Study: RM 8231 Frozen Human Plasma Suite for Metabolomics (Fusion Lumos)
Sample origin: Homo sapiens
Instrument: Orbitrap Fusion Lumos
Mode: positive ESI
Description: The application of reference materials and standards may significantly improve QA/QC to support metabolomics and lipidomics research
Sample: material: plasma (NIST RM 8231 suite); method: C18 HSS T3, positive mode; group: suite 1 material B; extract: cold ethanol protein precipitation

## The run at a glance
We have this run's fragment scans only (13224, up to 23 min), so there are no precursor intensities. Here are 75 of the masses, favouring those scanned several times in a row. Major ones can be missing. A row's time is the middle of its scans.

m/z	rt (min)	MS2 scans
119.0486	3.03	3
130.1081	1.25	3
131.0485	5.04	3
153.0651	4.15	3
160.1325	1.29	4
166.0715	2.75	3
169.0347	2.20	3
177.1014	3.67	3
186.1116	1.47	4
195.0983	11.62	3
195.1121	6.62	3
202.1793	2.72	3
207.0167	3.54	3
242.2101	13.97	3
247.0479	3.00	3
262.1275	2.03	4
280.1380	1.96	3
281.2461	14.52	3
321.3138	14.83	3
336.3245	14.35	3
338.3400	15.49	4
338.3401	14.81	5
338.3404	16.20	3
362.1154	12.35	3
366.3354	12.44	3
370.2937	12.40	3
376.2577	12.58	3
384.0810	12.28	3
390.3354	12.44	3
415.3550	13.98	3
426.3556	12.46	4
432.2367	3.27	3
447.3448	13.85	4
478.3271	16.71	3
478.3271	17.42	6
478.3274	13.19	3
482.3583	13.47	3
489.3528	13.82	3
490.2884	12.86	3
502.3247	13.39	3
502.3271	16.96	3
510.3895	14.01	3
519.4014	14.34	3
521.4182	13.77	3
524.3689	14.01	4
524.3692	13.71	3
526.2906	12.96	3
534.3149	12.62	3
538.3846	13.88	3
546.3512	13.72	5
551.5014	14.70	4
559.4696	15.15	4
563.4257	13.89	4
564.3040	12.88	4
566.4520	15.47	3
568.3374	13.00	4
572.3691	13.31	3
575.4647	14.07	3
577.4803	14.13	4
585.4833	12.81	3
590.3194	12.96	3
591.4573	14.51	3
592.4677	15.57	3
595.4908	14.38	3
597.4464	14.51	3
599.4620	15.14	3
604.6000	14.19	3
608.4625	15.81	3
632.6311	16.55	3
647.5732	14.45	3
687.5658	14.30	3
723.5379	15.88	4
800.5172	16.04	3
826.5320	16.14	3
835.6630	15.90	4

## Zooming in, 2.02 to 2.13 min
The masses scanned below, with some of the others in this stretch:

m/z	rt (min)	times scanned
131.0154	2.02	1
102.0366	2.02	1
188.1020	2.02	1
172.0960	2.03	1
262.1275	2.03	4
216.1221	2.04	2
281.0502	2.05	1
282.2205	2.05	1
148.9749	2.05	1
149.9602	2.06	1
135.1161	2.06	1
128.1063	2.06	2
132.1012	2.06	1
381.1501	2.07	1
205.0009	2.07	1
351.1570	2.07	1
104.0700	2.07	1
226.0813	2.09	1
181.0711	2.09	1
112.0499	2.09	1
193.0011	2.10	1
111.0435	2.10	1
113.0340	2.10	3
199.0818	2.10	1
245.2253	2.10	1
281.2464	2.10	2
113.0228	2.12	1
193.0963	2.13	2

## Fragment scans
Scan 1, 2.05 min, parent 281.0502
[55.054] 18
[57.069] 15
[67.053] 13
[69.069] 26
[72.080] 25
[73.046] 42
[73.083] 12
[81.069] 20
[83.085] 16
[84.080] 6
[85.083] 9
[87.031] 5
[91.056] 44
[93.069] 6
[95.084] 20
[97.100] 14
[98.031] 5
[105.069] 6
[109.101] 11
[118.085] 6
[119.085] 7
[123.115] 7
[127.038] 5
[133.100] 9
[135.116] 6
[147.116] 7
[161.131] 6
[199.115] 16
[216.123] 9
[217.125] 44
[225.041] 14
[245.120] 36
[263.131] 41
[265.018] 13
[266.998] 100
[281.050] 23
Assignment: Reads as siloxane background ion. This scan alone may not settle the call. Confidence 0.93.

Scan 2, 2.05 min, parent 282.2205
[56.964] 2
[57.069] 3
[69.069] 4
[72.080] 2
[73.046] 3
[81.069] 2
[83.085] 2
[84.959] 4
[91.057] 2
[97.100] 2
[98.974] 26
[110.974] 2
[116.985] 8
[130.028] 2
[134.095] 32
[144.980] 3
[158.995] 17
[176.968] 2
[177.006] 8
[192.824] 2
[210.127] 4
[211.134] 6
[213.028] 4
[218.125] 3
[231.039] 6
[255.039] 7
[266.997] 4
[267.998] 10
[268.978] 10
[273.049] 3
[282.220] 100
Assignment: Ion formula C20H28N+; adduct and structure open.

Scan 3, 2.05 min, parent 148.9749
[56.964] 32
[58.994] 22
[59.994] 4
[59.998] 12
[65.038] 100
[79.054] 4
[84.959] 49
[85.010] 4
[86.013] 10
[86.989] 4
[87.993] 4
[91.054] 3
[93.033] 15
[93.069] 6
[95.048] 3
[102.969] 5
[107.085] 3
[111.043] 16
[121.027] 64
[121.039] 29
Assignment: Precursor loses CH2O2 + H2O to 84.959.

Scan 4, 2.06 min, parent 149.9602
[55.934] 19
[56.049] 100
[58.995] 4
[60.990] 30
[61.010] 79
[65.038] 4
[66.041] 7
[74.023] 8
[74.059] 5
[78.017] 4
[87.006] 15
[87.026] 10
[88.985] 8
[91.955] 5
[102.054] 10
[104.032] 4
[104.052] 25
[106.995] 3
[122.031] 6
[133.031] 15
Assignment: Likely iron adduct ion: FeC2H6O4+. This scan alone may not settle the call. Confidence 0.95.

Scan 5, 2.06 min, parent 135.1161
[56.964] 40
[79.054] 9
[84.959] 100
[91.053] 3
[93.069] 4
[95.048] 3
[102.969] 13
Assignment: Tentative composition C10H15+. This ion alone may not settle the call. Much of the strong signal is not assigned to this ion.

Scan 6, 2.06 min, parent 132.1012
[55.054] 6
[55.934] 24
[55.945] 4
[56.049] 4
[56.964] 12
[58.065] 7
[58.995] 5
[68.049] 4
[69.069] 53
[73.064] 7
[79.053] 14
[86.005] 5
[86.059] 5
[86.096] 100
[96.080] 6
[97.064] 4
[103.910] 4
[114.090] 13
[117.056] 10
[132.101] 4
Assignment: Tentatively Isoleucine, CCC(C)C(N)C(=O)O or a related isomer (C6H13NO2, [M+H]+). Confidence 0.51. Likely class: Carboxylic acids and derivatives.
Peaks:
55.054: C4H7+ loss of C2H7NO2
58.065: C3H8N+ loss of C3H6O2
69.069: C5H9+ loss of CH5NO2
73.064: C4H9O+ loss of C2H5NO
79.053: C6H7+ loss of 2 H2O + NH3
86.059: C4H8NO+ loss of C2H6O
86.096: C5H12N+ loss of CH2O2
96.080: C6H10N+ loss of 2 H2O
97.064: C6H9O+ loss of H2O + NH3
114.090: C6H12NO+ loss of H2O
132.101: C6H14NO2+ precursor

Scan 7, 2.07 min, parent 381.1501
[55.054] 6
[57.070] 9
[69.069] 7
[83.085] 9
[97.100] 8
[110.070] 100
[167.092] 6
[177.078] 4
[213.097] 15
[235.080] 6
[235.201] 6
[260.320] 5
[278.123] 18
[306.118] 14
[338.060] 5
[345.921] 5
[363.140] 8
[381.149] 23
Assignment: Tentative composition C15H21N6O6+. Confidence 0.64.
Peaks:
55.054: C4H7+
57.070: C4H9+
69.069: C5H9+
83.085: C6H11+
97.100: C7H13+
110.070: C5H8N3+
167.092: C7H11N4O+
213.097: C8H13N4O3+
235.080: C10H11N4O3+
278.123: C12H16N5O3+
306.118: C13H16N5O4+ loss of C2H5NO2
363.140: C15H19N6O5+ loss of H2O
381.149: C15H21N6O6+ precursor

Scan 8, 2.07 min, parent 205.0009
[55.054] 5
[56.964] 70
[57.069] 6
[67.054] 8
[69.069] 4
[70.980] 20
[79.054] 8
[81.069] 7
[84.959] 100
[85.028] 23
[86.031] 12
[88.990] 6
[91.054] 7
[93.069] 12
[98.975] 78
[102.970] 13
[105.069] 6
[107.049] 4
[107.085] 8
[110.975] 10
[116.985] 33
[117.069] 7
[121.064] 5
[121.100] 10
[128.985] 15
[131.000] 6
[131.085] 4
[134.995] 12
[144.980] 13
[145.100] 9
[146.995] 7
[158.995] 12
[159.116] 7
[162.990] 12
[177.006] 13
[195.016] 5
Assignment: Likely calcium adduct ion: CaC5H9O6+. Confidence 0.69.

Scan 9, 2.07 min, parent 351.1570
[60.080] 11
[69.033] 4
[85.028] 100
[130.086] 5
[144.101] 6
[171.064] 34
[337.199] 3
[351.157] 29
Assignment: Tentative composition C14H27N2O6S+. Confidence 0.63.
Peaks:
60.080: C3H10N+
85.028: C4H5O2+
130.086: C6H12NO2+
144.101: C7H14NO2+
171.064: C8H11O4+
351.157: C14H27N2O6S+ precursor
Chance of each structure for C14H26N2O6S [M+H]+:
12% CC(CC(=O)OC(CC(=O)[O-])C[N+](C)(C)C)SCC(N)C(=O)O (in silico)
88% not listed

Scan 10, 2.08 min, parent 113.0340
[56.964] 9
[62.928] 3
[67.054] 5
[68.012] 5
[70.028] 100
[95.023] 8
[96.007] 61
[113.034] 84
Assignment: [M+H]+ of C4H4N2O2; best candidate, uncertain: Uracil, O=c1cc[nH]c(=O)[nH]1. Confidence 0.61. Likely class: Diazines.
Peaks:
68.012: C3H2NO+ loss of CH3NO
70.028: C3H4NO+ loss of HNCO
95.023: C4H3N2O+ loss of H2O
96.007: C4H2NO2+ loss of NH3
113.034: C4H5N2O2+ precursor
Chance of each structure for C4H4N2O2 [M+H]+:
61% Uracil, O=c1cc[nH]c(=O)[nH]1
39% not listed

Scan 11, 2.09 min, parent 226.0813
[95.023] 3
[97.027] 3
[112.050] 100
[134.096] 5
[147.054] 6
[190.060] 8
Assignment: [M+H]+ of C9H11N3O4; best candidate, uncertain: Ancitabine, N=c1ccn2c(n1)OC1C(O)C(CO)OC12. Confidence 0.59.
Peaks:
112.050: C4H6N3O+
147.054: C8H7N2O+ loss of CH5NO3
190.060: C9H8N3O2+ loss of 2 H2O
Chance of each structure for C9H11N3O4 [M+H]+:
59% Ancitabine, N=c1ccn2c(n1)OC1C(O)C(CO)OC12
8% 3'-deoxy-3',4'-didehydro-cytidine, Nc1ccn(C2OC(CO)=CC2O)c(=O)n1
8% N=c1ccn2c(n1)OCC1C(O)C(O)OC12
7% N=c1ccn2c(n1)OC1C(CO)C(O)OC12
18% not listed

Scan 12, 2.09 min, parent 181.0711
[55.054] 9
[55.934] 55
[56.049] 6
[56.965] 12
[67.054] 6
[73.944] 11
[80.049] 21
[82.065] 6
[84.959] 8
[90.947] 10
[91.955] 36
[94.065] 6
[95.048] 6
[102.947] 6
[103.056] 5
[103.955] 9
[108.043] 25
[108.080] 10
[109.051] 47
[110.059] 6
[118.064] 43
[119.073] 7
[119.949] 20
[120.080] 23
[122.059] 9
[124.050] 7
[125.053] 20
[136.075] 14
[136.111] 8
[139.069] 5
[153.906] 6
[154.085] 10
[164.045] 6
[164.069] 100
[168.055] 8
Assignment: Tentative composition C7H9N4O2+. Much of the strong signal is not assigned to this ion.

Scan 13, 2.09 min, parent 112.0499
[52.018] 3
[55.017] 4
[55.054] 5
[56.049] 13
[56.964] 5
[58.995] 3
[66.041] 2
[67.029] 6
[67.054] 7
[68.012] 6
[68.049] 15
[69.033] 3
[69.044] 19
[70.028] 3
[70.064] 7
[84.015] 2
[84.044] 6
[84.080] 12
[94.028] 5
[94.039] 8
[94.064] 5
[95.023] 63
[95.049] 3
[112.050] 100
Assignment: Ion formula C4H6N3O+; adduct and structure open. Confidence 1.00. Likely class: Diazines. May be an in-source fragment.
Peaks:
52.018: C3H2N+ loss of CH4N2O
55.017: C3H3O+ loss of CH3N3
56.049: C3H6N+ loss of CN2O
67.029: C3H3N2+ loss of CH3NO
68.012: C3H2NO+ loss of CH4N2
69.044: C3H5N2+ loss of HNCO
70.028: C3H4NO+ loss of CH2N2
94.039: C4H4N3+ loss of H2O
95.023: C4H3N2O+ loss of NH3
112.050: C4H6N3O+ precursor

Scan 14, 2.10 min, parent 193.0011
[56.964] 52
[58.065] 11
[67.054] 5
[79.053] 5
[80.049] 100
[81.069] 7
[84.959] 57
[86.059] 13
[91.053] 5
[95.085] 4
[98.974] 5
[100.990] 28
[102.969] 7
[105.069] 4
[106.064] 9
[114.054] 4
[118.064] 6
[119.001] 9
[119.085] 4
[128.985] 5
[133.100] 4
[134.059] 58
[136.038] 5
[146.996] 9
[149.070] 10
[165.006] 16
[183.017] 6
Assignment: Likely calcium adduct ion: CaC4H9O6+. This scan alone may not settle the call. Confidence 0.76.

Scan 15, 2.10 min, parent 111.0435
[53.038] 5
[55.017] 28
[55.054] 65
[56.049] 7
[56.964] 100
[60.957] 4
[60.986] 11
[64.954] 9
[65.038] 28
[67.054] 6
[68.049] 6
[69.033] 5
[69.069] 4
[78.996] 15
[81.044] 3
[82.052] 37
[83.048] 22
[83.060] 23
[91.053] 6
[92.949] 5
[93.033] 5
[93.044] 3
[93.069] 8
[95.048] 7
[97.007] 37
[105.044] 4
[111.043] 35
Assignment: C6H7O2+; most likely C6H6O2 as [M+H]+. No structure assigned.

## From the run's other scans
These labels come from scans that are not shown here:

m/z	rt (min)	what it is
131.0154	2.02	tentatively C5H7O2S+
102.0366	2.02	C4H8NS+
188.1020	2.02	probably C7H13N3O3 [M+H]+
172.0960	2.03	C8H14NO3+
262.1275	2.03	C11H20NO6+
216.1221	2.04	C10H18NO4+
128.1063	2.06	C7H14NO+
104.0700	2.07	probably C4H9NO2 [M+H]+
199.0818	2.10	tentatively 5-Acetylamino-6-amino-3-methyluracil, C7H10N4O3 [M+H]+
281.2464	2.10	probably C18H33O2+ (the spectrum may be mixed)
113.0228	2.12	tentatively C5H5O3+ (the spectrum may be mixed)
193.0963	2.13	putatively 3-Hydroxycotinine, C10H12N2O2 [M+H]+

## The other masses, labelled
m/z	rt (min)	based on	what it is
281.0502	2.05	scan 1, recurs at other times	probably a siloxane background ion (perhaps background, or a peak's tail)
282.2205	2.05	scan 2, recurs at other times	probably C20H28N+ (perhaps background, or a peak's tail)
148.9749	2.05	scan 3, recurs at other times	unassigned (perhaps background, or a peak's tail)
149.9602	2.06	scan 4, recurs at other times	probably an iron adduct ion (perhaps background, or a peak's tail)
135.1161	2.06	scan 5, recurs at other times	tentatively C10H15+ (the spectrum may be mixed) (perhaps background, or a peak's tail)
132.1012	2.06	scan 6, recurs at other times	tentatively Isoleucine or an isomer, C6H13NO2 [M+H]+ (perhaps background, or a peak's tail)
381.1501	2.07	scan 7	tentatively C15H21N6O6+
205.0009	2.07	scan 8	probably a calcium adduct ion
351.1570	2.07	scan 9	tentatively C14H27N2O6S+
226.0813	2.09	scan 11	tentatively Ancitabine, C9H11N3O4 [M+H]+
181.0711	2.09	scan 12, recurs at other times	tentatively C7H9N4O2+ (the spectrum may be mixed) (perhaps background, or a peak's tail)
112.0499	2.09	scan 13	C4H6N3O+
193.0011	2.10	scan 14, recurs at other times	probably a calcium adduct ion (perhaps background, or a peak's tail)
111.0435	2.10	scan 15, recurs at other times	probably C6H6O2 [M+H]+ (perhaps background, or a peak's tail)
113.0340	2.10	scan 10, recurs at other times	tentatively Uracil, C4H4N2O2 [M+H]+ (perhaps background, or a peak's tail)
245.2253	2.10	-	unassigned